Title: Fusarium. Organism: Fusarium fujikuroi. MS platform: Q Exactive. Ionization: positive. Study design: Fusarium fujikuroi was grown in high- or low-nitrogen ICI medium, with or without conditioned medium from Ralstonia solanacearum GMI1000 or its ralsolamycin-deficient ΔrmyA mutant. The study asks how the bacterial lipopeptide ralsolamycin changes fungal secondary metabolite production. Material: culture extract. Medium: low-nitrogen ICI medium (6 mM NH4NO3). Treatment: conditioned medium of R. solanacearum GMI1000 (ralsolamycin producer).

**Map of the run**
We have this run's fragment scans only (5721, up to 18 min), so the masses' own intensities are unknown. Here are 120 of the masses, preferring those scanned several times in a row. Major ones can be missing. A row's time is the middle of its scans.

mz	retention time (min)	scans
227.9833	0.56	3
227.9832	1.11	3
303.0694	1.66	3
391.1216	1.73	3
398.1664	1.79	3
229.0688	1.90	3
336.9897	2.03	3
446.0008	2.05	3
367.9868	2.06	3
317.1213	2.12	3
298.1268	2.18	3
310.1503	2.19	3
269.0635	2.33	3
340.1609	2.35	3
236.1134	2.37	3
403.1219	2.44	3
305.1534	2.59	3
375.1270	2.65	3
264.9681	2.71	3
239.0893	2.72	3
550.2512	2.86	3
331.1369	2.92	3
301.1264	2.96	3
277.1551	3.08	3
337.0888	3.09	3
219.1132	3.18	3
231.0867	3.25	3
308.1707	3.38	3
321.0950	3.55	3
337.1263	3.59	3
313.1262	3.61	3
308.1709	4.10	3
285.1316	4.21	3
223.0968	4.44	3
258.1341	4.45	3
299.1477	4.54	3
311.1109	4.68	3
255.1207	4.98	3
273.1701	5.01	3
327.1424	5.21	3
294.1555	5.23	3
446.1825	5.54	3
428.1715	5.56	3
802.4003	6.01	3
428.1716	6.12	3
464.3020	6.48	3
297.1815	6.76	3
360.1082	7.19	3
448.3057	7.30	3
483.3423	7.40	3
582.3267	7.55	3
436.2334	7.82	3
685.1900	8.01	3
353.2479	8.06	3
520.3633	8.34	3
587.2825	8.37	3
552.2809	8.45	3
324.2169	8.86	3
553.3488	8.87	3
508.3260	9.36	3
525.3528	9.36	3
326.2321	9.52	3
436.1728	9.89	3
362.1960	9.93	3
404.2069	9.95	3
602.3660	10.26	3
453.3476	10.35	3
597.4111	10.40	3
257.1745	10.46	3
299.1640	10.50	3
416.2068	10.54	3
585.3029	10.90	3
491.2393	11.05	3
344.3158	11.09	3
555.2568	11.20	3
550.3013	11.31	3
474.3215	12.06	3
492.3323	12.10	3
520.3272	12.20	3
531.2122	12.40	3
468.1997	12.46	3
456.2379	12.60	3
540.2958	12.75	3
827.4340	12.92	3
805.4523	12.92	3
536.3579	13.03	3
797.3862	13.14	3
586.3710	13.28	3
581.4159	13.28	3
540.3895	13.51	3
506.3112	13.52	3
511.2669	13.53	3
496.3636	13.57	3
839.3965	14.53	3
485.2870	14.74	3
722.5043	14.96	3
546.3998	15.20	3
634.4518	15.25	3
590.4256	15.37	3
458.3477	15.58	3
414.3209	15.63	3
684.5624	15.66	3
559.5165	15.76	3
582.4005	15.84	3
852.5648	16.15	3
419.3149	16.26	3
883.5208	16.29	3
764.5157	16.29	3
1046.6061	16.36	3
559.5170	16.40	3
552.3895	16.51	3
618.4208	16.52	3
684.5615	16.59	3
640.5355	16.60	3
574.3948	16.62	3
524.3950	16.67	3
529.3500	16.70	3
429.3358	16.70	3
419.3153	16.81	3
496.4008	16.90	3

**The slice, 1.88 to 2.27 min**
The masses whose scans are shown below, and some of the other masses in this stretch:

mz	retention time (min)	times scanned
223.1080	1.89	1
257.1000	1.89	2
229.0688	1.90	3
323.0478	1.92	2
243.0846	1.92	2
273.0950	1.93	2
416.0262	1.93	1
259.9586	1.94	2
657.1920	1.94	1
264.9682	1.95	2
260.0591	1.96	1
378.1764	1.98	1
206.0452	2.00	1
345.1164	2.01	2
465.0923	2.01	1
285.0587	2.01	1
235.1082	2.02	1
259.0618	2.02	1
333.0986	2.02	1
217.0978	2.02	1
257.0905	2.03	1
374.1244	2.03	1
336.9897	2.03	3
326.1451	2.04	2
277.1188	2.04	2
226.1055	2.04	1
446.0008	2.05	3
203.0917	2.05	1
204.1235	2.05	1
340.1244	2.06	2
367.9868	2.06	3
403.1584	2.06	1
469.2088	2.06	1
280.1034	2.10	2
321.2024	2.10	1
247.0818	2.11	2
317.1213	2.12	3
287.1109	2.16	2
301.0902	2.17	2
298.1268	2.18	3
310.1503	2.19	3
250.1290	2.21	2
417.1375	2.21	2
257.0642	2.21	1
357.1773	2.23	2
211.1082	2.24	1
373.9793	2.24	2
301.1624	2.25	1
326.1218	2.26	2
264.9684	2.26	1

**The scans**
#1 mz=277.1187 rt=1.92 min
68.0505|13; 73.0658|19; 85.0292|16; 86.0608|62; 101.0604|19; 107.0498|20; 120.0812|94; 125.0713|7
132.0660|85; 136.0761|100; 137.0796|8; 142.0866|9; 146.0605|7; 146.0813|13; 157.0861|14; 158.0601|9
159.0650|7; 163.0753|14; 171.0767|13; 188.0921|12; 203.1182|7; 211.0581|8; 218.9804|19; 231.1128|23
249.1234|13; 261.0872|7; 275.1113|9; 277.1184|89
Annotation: Ion C14H17N2O4+, likely [M+H]+ of C14H16N2O4; structure open. Estimated probability 0.95.
Peak formulas, by exact mass:
68.0505 = C4H6N+
73.0658 = C4H9O+
85.0292 = C4H5O2+
86.0608 = C4H8NO+
101.0604 = C5H9O2+
107.0498 = C7H7O+
120.0812 = C8H10N+
125.0713 = C6H9N2O+
132.0660 = C5H10NO3+
136.0761 = C8H10NO+
142.0866 = C7H12NO2+
146.0605 = C9H8NO+
146.0813 = C6H12NO3+
157.0861 = C8H13O3+
158.0601 = C10H8NO+
159.0650 = C7H11O4+
163.0753 = C10H11O2+
171.0767 = C7H11N2O3+
188.0921 = C8H14NO4+
203.1182 = C12H15N2O+
231.1128 = C13H15N2O2+
249.1234 = C13H17N2O3+
261.0872 = C13H13N2O4+
Candidates for C14H16N2O4 [M+H]+, with the chance of each:
cyclo(3-Hydroxy-Pro-Tyr), O=C1NC(Cc2ccc(O)cc2)C(=O)N2CC(O)CC12: 0.10
other: 0.90

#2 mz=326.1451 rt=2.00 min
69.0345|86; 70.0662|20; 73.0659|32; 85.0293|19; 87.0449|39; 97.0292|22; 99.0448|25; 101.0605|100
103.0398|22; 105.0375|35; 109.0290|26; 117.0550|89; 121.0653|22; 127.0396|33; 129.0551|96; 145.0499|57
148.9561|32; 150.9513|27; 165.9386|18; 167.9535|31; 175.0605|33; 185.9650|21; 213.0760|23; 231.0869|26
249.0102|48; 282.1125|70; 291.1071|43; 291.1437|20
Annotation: Ion C12H24NO9+, likely [M+NH4]+ of C12H20O9; structure open. Estimated probability 0.92.
Peak formulas, by exact mass:
69.0345 = C4H5O+
73.0659 = C4H9O+
85.0293 = C4H5O2+
87.0449 = C4H7O2+
97.0292 = C5H5O2+
99.0448 = C5H7O2+
101.0605 = C5H9O2+
103.0398 = C4H7O3+
109.0290 = C6H5O2+
117.0550 = C5H9O3+
121.0653 = C8H9O+
127.0396 = C6H7O3+
129.0551 = C6H9O3+
145.0499 = C6H9O4+
175.0605 = C7H11O5+
213.0760 = C10H13O5+
231.0869 = C10H15O6+
291.1071 = C12H19O8+

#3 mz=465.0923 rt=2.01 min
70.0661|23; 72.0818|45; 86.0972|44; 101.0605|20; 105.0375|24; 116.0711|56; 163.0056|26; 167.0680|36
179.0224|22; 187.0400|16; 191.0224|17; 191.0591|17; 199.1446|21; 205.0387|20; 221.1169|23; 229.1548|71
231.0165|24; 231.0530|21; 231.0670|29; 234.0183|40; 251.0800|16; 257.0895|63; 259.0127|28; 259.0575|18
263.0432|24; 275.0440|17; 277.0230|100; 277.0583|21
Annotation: Fragments with one fitting formula: 116.0711 C5H10NO2+, 101.0605 C5H9O2+, 86.0972 C5H12N+, 70.0661 C4H8N+. Possible markers: 86.0972 (leucine or isoleucine immonium), 70.0661 (proline immonium).

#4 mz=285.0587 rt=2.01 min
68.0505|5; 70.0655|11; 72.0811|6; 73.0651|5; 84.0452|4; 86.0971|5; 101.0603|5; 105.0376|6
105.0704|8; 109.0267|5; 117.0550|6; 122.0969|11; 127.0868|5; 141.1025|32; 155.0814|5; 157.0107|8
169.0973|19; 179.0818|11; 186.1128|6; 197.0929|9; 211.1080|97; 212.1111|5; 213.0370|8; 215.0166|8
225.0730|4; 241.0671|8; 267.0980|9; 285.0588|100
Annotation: Fragments with one fitting formula: 117.0550 C5H9O3+, 105.0704 C8H9+, 101.0603 C5H9O2+, 73.0651 C4H9O+, 72.0811 C4H10N+, 70.0655 C4H8N+.

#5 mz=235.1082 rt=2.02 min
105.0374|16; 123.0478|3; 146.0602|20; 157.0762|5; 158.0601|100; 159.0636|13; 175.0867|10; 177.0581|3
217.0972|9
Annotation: [M+H]+ of C12H14N2O3; best candidate, uncertain: Bacilsubteramide A, CC(=O)NCCC1(O)C(=O)Nc2ccccc21. Estimated probability 0.69.
Peak formulas, by exact mass:
146.0602 = C9H8NO+
157.0762 = C10H9N2+
158.0601 = C10H8NO+
175.0867 = C10H11N2O+
217.0972 = C12H13N2O2+
Candidates for C12H14N2O3 [M+H]+, with the chance of each:
Bacilsubteramide A, CC(=O)NCCC1(O)C(=O)Nc2ccccc21: 0.69
other: 0.31

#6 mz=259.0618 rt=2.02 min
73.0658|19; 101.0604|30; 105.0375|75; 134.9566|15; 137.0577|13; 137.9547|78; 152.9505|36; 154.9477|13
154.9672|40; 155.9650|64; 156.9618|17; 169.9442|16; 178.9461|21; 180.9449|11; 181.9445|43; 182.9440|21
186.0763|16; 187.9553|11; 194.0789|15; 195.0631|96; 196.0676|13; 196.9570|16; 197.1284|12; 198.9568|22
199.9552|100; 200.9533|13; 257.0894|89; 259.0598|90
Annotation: Fragments with one fitting formula: 101.0604 C5H9O2+, 73.0658 C4H9O+.

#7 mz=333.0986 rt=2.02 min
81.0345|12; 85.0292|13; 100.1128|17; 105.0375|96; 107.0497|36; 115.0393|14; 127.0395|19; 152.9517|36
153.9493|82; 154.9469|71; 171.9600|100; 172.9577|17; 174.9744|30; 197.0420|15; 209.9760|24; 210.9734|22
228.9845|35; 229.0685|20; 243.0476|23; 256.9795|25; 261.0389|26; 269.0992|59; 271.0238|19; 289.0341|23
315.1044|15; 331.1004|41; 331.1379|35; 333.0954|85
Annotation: Fragments with one fitting formula: 127.0395 C6H7O3+, 115.0393 C5H7O3+, 107.0497 C7H7O+, 100.1128 C6H14N+, 85.0292 C4H5O2+, 81.0345 C5H5O+.

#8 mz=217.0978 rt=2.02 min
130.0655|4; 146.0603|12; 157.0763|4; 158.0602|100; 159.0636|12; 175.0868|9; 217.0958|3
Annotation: Elutes with scan 5, and the two masses fit one molecule, C12H14N2O3, as [M+H]+ there and [M+H-H2O]+ here. So this ion is probably C12H13N2O2+.
Peak formulas, by exact mass:
146.0603 = C9H8NO+
157.0763 = C10H9N2+
158.0602 = C10H8NO+
175.0868 = C10H11N2O+
217.0958 = precursor
Candidates, with the chance of each:
Bacilsubteramide A, CC(=O)NCCC1(O)C(=O)Nc2ccccc21 as [M+H-H2O]+: 0.17
CC(=O)NCC=C1C(=O)Nc2ccccc21 as [M+H]+ (in silico): 0.03
other: 0.80

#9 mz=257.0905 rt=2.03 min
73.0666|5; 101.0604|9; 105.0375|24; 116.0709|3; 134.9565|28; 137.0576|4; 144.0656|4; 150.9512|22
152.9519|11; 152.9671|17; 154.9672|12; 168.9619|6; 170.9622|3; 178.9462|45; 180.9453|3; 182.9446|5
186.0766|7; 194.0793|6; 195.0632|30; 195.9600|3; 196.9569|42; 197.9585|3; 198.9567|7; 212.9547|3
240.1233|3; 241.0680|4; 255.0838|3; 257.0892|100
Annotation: Appears at about the same time as scan 5, and together they fit one molecule, C12H14N2O3, as [M+H]+ there and [M+Na]+ here. The ion is then C12H14N2NaO3+.

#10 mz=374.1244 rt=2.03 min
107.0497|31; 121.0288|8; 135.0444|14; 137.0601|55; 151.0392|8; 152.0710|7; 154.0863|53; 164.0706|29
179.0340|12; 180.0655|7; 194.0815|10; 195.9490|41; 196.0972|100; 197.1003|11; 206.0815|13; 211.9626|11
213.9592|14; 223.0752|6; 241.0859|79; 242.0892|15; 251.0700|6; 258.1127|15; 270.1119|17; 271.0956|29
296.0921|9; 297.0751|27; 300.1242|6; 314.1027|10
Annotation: Fragments with one fitting formula: 152.0710 C8H10NO2+, 107.0497 C7H7O+. Tentative formulas, best first: C19H20NO7+ 0.14.

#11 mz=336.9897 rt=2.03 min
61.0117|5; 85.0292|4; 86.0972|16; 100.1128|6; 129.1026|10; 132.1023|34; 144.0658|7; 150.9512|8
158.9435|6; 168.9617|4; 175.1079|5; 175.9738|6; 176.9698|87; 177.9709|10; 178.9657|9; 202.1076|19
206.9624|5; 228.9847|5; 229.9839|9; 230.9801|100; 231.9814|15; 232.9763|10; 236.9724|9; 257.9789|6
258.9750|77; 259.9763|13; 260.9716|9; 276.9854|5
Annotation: Reads as inorganic or metal-containing ion. Estimated probability 0.80.

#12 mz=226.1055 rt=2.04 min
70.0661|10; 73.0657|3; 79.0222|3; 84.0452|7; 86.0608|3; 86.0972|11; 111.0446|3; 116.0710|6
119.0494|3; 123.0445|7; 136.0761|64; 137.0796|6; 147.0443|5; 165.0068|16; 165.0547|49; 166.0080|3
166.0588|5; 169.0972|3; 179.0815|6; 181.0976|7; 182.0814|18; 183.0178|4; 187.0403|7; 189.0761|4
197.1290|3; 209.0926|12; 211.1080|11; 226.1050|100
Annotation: Tentative composition C9H17NNaO4+. Another ion of the same compound would help confirm this.

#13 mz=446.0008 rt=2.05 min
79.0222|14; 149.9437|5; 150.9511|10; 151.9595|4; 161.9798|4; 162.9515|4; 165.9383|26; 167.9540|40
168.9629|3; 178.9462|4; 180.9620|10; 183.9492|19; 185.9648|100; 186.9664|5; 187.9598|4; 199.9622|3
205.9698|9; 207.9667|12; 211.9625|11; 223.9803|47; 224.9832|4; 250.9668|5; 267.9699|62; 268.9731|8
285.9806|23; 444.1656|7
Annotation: Reads as inorganic or metal-containing ion. Estimated probability 0.80.

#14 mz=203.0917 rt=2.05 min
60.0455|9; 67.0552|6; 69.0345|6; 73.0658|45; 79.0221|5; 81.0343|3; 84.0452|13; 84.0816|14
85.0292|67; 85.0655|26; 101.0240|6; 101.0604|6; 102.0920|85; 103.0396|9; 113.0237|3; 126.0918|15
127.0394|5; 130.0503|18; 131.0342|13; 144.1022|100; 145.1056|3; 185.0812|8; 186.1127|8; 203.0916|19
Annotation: Fragments with one fitting formula: 130.0503 C5H8NO3+, 126.0918 C7H12NO+, 103.0396 C4H7O3+, 101.0604 C5H9O2+, 101.0240 C4H5O3+, 85.0655 C5H9O+, 85.0292 C4H5O2+, 84.0816 C5H10N+, 84.0452 C4H6NO+, 73.0658 C4H9O+, 69.0345 C4H5O+, 67.0552 C5H7+.

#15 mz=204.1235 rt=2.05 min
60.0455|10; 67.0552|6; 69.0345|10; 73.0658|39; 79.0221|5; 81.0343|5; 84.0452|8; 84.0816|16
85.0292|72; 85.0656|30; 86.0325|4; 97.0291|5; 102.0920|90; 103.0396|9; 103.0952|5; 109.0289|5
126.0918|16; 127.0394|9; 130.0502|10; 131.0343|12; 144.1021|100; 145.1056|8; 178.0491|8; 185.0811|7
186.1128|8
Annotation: Tentative composition C9H18NO4+. Estimated probability 0.89.
Peak formulas, by exact mass:
60.0455 = C2H6NO+
67.0552 = C5H7+
69.0345 = C4H5O+
73.0658 = C4H9O+
81.0343 = C5H5O+
84.0452 = C4H6NO+
84.0816 = C5H10N+
85.0292 = C4H5O2+
85.0656 = C5H9O+
97.0291 = C5H5O2+
102.0920 = C5H12NO+
103.0396 = C4H7O3+
109.0289 = C6H5O2+
126.0918 = C7H12NO+
127.0394 = C6H7O3+
130.0502 = C5H8NO3+
131.0343 = C5H7O4+
144.1021 = C7H14NO2+
186.1128 = C9H16NO3+

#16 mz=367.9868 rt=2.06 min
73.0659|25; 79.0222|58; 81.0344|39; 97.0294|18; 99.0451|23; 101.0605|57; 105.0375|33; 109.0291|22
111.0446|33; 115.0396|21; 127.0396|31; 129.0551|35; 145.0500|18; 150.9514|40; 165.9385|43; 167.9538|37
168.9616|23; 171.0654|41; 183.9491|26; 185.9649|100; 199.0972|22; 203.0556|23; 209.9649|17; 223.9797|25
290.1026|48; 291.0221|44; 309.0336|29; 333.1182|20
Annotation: Fragments with one fitting formula: 129.0551 C6H9O3+, 127.0396 C6H7O3+, 115.0396 C5H7O3+, 111.0446 C6H7O2+, 109.0291 C6H5O2+, 101.0605 C5H9O2+, 99.0451 C5H7O2+, 97.0294 C5H5O2+, 81.0344 C5H5O+. Tentative formulas, best first: C9H12N3O7P2S+ 0.08.

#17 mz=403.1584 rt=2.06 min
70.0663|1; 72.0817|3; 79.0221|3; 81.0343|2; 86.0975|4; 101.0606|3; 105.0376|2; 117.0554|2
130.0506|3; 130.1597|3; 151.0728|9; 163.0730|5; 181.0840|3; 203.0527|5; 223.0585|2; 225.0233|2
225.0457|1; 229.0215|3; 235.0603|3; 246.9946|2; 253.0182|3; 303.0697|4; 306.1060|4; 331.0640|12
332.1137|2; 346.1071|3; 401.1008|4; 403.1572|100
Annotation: Fragments with one fitting formula: 130.1597 C8H20N+, 130.0506 C5H8NO3+, 117.0554 C5H9O3+, 101.0606 C5H9O2+, 81.0343 C5H5O+, 72.0817 C4H10N+.

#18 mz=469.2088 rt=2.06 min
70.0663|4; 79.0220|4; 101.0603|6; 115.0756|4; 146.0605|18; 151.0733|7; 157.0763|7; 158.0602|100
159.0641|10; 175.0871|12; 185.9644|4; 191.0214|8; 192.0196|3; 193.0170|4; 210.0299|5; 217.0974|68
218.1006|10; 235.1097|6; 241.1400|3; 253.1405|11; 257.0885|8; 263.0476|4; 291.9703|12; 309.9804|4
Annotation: Elutes with scan 5, and the two masses fit one molecule, C12H14N2O3, as [M+H]+ there and [2M+H]+ here. So this ion is probably C24H29N4O6+.
Peak formulas, by exact mass:
70.0663 = C4H8N+
101.0603 = C5H9O2+
146.0605 = C9H8NO+
157.0763 = C10H9N2+
158.0602 = C10H8NO+
175.0871 = C10H11N2O+
217.0974 = C12H13N2O2+
253.1405 = C9H21N2O6+
257.0885 = C9H13N4O5+

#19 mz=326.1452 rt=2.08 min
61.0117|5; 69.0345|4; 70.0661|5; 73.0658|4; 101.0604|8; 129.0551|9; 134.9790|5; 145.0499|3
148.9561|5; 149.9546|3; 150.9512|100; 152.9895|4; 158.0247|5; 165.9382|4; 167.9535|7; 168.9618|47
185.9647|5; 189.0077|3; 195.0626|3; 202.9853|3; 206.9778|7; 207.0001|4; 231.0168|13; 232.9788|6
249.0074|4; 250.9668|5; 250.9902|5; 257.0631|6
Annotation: Ion formula C12H24NO9+; adduct and structure open. A better scan would help confirm this. Much of the strong signal is not assigned to this ion.

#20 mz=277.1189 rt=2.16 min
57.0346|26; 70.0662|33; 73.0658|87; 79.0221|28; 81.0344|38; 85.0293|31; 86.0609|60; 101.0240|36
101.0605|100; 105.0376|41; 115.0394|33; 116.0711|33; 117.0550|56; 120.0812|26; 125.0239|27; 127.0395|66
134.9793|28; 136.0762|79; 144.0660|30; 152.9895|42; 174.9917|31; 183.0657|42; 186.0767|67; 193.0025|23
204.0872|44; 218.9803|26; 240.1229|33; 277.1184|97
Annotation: Fragments with one fitting formula: 144.0660 C6H10NO3+, 136.0762 C8H10NO+, 127.0395 C6H7O3+, 125.0239 C6H5O3+, 120.0812 C8H10N+, 117.0550 C5H9O3+, 116.0711 C5H10NO2+, 115.0394 C5H7O3+, 101.0605 C5H9O2+, 101.0240 C4H5O3+, 86.0609 C4H8NO+, 85.0293 C4H5O2+, 81.0344 C5H5O+. Possible markers: 136.0762 (tyrosine immonium), 120.0812 (phenylalanine immonium).

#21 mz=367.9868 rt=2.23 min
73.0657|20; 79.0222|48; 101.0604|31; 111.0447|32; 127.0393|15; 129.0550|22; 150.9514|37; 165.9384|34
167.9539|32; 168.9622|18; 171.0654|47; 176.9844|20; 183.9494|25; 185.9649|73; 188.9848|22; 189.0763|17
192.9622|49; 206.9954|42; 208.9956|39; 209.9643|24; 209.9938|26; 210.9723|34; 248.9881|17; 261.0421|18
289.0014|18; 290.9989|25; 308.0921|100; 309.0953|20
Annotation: Probably not a sample metabolite as such: iron adduct ion, FeC10H16O9S+. Estimated probability 0.69.

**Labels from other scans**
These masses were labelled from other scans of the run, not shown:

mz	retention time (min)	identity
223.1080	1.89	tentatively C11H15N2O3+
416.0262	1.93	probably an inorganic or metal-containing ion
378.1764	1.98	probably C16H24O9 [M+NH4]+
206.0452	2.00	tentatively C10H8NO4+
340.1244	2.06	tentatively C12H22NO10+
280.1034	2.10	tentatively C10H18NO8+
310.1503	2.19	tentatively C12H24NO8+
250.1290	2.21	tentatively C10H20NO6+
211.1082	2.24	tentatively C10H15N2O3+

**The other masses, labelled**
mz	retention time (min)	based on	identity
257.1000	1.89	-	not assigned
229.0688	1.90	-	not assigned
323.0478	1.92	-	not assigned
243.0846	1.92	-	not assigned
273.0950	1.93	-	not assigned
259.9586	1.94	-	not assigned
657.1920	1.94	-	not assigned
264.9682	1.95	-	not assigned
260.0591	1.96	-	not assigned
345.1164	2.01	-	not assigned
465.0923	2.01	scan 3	not assigned
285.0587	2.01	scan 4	not assigned
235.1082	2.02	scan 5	tentatively Bacilsubteramide A, C12H14N2O3 [M+H]+
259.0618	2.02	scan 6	not assigned
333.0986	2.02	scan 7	not assigned
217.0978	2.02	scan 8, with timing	probably [M+H-H2O]+ of the molecule that gives 235.1082 (tentatively Bacilsubteramide A)
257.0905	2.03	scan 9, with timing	probably [M+Na]+ of the molecule that gives 235.1082 (tentatively Bacilsubteramide A)
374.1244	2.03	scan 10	not assigned
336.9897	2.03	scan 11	probably an inorganic or metal-containing ion
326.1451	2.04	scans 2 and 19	probably C12H20O9 [M+NH4]+
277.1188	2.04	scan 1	probably C14H16N2O4 [M+H]+
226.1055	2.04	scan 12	tentatively C9H17NNaO4+
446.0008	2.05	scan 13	probably an inorganic or metal-containing ion
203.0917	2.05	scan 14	not assigned
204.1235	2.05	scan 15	tentatively C9H18NO4+
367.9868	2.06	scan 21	probably an iron adduct ion
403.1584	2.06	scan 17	not assigned
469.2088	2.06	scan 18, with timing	probably [2M+H]+ of the molecule that gives 235.1082 (tentatively Bacilsubteramide A)
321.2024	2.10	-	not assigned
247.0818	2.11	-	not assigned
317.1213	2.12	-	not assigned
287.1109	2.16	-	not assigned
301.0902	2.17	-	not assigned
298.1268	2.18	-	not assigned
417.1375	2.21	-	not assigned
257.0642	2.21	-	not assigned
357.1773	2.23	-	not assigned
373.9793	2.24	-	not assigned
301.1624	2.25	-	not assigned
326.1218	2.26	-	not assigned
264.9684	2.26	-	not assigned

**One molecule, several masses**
- At 2.02 min, 4 masses probably come from one molecule, tentatively Bacilsubteramide A (C12H14N2O3): 235.1082 [M+H]+, 257.0905 [M+Na]+, 217.0978 [M+H-H2O]+ and 469.2088 [2M+H]+.